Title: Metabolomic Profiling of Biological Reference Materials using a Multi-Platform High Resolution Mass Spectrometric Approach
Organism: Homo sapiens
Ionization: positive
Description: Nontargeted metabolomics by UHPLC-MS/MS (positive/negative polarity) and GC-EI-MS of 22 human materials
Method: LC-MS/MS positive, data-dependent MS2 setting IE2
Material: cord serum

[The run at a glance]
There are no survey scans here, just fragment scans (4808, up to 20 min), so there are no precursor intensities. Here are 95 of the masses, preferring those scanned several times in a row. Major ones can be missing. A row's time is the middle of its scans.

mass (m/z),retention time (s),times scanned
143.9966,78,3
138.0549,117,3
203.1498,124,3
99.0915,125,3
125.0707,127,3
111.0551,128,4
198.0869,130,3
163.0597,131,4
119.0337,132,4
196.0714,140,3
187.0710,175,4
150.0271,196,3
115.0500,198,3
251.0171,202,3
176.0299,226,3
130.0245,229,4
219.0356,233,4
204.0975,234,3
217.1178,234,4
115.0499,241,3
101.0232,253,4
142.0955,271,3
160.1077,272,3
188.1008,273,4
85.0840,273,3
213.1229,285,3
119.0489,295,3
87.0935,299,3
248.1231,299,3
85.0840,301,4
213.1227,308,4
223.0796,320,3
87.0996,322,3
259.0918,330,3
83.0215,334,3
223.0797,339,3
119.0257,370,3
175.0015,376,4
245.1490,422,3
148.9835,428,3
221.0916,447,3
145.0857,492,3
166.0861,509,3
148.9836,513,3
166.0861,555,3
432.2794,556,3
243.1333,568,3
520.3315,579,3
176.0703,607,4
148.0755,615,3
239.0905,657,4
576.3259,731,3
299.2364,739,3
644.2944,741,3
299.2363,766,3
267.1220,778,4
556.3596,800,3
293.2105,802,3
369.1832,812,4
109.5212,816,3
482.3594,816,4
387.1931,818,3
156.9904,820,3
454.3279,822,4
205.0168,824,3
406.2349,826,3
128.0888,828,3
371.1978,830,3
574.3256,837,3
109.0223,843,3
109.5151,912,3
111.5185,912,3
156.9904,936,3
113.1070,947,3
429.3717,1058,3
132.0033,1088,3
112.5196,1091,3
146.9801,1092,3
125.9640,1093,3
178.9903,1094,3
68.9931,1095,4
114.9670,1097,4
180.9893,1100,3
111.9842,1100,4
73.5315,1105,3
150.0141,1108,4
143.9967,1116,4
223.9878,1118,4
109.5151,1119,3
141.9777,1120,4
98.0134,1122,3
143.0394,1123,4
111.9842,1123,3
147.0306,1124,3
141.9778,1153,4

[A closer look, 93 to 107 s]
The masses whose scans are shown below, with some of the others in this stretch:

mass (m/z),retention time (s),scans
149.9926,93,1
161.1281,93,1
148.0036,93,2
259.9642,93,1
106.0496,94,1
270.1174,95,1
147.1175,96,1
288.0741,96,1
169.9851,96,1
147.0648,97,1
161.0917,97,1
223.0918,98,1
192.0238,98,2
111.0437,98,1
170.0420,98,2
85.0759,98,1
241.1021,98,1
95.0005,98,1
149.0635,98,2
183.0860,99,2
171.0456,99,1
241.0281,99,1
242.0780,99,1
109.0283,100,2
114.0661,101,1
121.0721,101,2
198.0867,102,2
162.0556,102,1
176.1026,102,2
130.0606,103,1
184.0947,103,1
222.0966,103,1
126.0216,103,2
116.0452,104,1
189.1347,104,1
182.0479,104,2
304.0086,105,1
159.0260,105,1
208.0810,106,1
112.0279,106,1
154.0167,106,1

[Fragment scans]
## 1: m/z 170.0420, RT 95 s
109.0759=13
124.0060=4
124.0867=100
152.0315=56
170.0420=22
The ion is C5H9NNaO4+.

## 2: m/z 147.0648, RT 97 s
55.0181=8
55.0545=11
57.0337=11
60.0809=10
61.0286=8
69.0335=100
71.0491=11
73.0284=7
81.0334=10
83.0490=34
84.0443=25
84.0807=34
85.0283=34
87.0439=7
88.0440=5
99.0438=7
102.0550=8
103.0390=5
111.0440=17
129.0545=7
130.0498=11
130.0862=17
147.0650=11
Precursor loses 2 H2O to 111.0440, CH2O2 + H2O to 83.0490. By mass alone: 129.0545 C6H9O3+, 102.0550 C4H8NO2+, 99.0438 C5H7O2+, 87.0439 C4H7O2+, 85.0283 C4H5O2+, 84.0807 C5H10N+, 84.0443 C4H6NO+, 83.0490 C5H7O+, 81.0334 C5H5O+, 73.0284 C3H5O2+, 71.0491 C4H7O+, 69.0335 C4H5O+, 61.0286 C2H5O2+, 57.0337 C3H5O+, 55.0545 C4H7+, 55.0181 C3H3O+. Possible markers: 85.0283 (the acylcarnitine marker), 84.0807 (lysine or pipecolate immonium), 84.0443 (glutamate or glutamine fragment).

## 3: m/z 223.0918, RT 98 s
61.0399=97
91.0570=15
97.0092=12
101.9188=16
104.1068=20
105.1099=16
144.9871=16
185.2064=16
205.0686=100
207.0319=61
The ion is C7H15N2O6+. This scan alone may not settle the call.

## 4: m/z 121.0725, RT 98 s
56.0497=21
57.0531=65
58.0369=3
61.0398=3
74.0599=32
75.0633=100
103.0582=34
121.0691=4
By mass alone: 74.0599 C3H8NO+, 56.0497 C3H6N+.

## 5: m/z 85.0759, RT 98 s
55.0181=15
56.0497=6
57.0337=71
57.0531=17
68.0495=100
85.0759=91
C4H9N2+; most likely C4H8N2 as [M+H]+. No structure assigned.

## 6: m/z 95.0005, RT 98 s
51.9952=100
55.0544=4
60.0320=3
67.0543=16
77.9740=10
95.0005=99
[M+H]+ of CH3ClN2O; a weak lead is chlorourea, NC(=O)NCl or something close to it.
Ranked candidates for CH3ClN2O [M+H]+:
  chlorourea, NC(=O)NCl: 45%
  other: 55%
Peak assignments:
  77.9740: CHClNO+ (loss of NH3)
  95.0005: precursor

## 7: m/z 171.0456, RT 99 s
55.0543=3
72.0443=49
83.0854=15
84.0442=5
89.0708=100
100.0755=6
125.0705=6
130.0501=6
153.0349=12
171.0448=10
The ion is C5H9NNaO4+. The selected precursor is its M+1 isotope peak.

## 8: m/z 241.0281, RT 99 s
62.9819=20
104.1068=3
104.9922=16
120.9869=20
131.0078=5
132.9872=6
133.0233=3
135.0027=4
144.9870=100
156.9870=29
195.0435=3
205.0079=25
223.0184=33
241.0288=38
Precursor loses H2O to 223.0184, 2 H2O to 205.0079.

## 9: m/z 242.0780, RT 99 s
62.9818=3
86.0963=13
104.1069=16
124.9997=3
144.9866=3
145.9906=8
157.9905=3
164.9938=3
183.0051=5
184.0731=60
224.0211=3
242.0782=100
Ion formula probably C7H17NO6P+.
Ranked candidates for C7H17NO6P [M+H]+:
  C[N+](C)(C)CCOP(=O)(O)OCC(=O)O: 38%
  other: 62%
Peak assignments:
  86.0963: C5H12N+
  104.1069: C5H14NO+
  124.9997: C2H6O4P+
  164.9938: C4H6O5P+
  183.0051: C4H8O6P+ (loss of C3H9N)
  184.0731: C5H15NO4P+ (loss of C2H2O2)
  242.0782: precursor

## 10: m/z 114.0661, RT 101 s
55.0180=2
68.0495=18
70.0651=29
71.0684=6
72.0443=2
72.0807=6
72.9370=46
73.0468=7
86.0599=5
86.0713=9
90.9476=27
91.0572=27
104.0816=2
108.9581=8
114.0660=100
The ion is C4H8N3O+. This scan alone may not settle the call.

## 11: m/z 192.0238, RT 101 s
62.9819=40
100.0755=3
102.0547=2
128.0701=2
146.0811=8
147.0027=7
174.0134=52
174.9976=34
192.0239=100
Precursor loses NH3 to 174.9976, H2O to 174.0134, CH3NO to 147.0027, C5H7NO3 to 62.9819.

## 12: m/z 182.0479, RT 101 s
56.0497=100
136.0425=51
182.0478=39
Likely methionine sulfone, CS(=O)(=O)CCC(N)C(=O)O or a close isomer (C5H11NO4S, [M+H]+). Class: Carboxylic acids and derivatives.
Ranked candidates for C5H11NO4S [M+H]+:
  methionine sulfone, CS(=O)(=O)CCC(N)C(=O)O: 47%
  other: 53%
Peak assignments:
  56.0497: C3H6N+
  136.0425: C4H10NO2S+ (loss of CH2O2)
  182.0478: precursor

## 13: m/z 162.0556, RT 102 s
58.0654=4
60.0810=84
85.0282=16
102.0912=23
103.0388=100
No annotation.

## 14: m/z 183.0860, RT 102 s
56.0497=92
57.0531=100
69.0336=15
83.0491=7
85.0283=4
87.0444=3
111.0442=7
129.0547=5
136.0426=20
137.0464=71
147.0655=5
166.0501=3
The ion is C6H15O6+. Some main peaks are unassigned, so the spectrum may be mixed.

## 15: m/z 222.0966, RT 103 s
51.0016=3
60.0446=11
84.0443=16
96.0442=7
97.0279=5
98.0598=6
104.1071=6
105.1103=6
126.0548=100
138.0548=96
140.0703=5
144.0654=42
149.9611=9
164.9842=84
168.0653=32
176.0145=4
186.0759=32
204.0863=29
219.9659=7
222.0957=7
Likely N-acetylglucosamine, CC(=O)NC1C(O)OC(CO)C(O)C1O or a close isomer (C8H15NO6, [M+H]+).
Peak assignments:
  60.0446: C2H6NO+
  84.0443: C4H6NO+
  96.0442: C5H6NO+
  97.0279: C5H5O2+
  98.0598: C5H8NO+
  104.1071: C5H14NO+
  126.0548: C6H8NO2+
  138.0548: C7H8NO2+
  140.0703: C7H10NO2+
  144.0654: C6H10NO3+ (loss of C2H6O3)
  168.0653: C8H10NO3+ (loss of 3 H2O)
  186.0759: C8H12NO4+ (loss of 2 H2O)
  204.0863: C8H14NO5+ (loss of H2O)
  222.0957: precursor

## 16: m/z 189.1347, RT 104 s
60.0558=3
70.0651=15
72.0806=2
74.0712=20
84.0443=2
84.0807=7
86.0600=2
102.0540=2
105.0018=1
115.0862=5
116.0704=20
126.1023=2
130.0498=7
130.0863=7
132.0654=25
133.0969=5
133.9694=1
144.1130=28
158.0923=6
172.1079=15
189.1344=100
[M+H]+ of C7H16N4O2; best candidate, uncertain: Targinine, CNC(=N)NCCCC(N)C(=O)O. Class: Carboxylic acids and derivatives.
Ranked candidates for C7H16N4O2 [M+H]+:
  Targinine, CNC(=N)NCCCC(N)C(=O)O: 65%
  N(5)-methyl-arginine, CN(CCCC(N)C(=O)O)C(=N)N: 6%
  other: 29%
Peak assignments:
  70.0651: C4H8N+
  72.0806: C4H10N+
  84.0443: C4H6NO+
  84.0807: C5H10N+
  86.0600: C4H8NO+
  102.0540: C4H8NO2+ (loss of C3H9N3)
  115.0862: C5H11N2O+ (loss of C2H6N2O)
  116.0704: C5H10NO2+ (loss of C2H7N3)
  126.1023: C6H12N3+ (loss of CH5NO2)
  130.0863: C6H12NO2+ (loss of CH5N3)
  133.0969: C5H13N2O2+ (loss of C2H4N2)
  144.1130: C6H14N3O+ (loss of CH3NO)
  158.0923: C6H12N3O2+ (loss of CH5N)
  172.1079: C7H14N3O2+ (loss of NH3)
  189.1344: precursor

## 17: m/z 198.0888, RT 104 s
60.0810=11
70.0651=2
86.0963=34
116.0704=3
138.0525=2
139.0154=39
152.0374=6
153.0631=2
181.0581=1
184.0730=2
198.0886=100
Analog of Phosphocholine (C[N+](C)(C)CCOP(=O)([O-])O); mass difference +14.0157, +CH2. Ion C6H17NO4P+, neutral C6H16NO4P. The link is tentative.
Peak assignments:
  60.0810: C3H10N+
  70.0651: C4H8N+
  86.0963: C5H12N+
  139.0154: C3H8O4P+ (loss of C3H9N)
  198.0886: precursor

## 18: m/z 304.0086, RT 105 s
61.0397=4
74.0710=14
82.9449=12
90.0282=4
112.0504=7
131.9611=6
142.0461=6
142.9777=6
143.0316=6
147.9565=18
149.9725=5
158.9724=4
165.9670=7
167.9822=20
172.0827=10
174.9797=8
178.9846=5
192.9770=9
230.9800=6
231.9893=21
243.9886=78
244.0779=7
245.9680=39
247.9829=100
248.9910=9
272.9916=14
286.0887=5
Likely inorganic or metal-containing ion.

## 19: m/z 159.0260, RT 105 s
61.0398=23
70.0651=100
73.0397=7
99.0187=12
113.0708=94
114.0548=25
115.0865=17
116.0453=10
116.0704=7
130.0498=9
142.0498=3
By mass alone: 99.0187 C3H3N2O2+.

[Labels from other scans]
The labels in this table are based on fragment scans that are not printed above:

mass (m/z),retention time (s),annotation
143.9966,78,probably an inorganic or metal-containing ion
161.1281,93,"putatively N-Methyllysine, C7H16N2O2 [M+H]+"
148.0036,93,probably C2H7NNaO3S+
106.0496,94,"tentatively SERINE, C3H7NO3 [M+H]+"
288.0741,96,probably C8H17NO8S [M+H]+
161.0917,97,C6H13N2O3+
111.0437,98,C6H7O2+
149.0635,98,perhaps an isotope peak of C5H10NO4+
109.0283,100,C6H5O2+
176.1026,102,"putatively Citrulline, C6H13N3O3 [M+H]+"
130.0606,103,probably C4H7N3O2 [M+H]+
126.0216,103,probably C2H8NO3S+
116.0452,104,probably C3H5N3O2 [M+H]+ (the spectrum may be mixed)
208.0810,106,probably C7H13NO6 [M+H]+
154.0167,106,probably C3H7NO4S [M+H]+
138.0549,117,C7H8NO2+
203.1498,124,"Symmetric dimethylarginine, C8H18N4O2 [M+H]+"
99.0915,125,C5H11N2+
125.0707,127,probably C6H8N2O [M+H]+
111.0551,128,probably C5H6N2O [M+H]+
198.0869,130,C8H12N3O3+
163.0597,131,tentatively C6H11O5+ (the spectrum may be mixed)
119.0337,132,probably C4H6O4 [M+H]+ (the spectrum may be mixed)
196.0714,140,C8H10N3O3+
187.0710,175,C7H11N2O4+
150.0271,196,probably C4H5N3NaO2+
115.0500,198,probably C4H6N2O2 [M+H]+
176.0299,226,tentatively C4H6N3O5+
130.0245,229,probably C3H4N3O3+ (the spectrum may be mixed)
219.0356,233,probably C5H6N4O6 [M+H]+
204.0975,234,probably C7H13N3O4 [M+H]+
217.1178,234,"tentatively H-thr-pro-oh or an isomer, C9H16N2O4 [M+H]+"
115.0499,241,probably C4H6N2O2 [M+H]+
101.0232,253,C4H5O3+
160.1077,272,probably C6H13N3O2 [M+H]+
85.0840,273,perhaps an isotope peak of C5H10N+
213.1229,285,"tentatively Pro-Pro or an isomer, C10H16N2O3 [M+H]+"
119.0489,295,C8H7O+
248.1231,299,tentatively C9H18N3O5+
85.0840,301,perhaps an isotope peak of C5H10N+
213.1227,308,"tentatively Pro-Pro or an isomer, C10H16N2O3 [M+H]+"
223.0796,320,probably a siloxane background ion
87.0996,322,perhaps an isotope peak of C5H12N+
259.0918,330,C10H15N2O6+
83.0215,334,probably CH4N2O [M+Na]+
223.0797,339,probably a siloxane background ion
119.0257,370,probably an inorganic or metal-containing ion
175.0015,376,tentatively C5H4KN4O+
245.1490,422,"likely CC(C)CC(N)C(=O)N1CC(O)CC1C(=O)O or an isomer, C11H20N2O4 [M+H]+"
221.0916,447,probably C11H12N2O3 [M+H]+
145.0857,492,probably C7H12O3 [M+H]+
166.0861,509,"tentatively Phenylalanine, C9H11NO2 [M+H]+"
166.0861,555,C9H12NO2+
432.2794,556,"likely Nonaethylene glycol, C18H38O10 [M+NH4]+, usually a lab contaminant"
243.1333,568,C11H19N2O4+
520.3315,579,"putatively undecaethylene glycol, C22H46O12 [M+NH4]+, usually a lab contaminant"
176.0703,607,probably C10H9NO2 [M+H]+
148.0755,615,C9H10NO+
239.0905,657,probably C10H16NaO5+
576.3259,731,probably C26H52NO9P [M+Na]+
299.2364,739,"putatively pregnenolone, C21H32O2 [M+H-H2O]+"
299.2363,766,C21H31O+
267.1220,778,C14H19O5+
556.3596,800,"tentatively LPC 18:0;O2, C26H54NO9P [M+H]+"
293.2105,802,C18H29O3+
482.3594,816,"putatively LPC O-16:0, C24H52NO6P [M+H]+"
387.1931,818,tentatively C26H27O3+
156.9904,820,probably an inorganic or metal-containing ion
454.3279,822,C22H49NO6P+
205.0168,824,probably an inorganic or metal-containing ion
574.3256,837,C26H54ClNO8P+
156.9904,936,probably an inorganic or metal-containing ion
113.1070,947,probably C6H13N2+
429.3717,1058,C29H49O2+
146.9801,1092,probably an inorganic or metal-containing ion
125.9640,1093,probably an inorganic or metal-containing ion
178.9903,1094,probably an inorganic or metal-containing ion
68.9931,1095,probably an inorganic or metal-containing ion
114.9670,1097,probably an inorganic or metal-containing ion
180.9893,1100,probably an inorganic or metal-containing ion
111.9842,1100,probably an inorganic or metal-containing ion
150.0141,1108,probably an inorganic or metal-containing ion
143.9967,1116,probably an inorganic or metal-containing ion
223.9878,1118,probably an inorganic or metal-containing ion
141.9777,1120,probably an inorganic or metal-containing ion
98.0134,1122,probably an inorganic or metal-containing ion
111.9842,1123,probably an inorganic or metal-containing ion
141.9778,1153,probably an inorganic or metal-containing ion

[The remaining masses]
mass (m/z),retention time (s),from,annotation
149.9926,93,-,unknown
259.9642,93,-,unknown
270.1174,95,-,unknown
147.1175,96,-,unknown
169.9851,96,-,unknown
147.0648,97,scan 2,unknown
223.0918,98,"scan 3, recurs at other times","probably C7H15N2O6+ (perhaps background, or a peak's tail)"
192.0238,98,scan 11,unknown
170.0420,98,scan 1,probably C5H9NNaO4+
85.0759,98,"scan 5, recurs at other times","probably C4H8N2 [M+H]+ (perhaps background, or a peak's tail)"
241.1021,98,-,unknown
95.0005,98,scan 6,"tentatively chlorourea or an isomer, CH3ClN2O [M+H]+"
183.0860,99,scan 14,probably C6H15O6+ (the spectrum may be mixed)
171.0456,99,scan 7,perhaps an isotope peak of C5H9NNaO4+
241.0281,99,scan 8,unknown
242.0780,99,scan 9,tentatively C7H17NO6P+
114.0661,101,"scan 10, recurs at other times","probably C4H8N3O+ (perhaps background, or a peak's tail)"
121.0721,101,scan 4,unknown
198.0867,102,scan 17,C6H17NO4P+
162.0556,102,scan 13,unknown
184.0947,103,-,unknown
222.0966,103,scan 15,"likely N-acetylglucosamine or an isomer, C8H15NO6 [M+H]+"
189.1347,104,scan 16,"tentatively Targinine, C7H16N4O2 [M+H]+"
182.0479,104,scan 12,"likely methionine sulfone or an isomer, C5H11NO4S [M+H]+"
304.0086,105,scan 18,probably an inorganic or metal-containing ion
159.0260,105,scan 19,unknown
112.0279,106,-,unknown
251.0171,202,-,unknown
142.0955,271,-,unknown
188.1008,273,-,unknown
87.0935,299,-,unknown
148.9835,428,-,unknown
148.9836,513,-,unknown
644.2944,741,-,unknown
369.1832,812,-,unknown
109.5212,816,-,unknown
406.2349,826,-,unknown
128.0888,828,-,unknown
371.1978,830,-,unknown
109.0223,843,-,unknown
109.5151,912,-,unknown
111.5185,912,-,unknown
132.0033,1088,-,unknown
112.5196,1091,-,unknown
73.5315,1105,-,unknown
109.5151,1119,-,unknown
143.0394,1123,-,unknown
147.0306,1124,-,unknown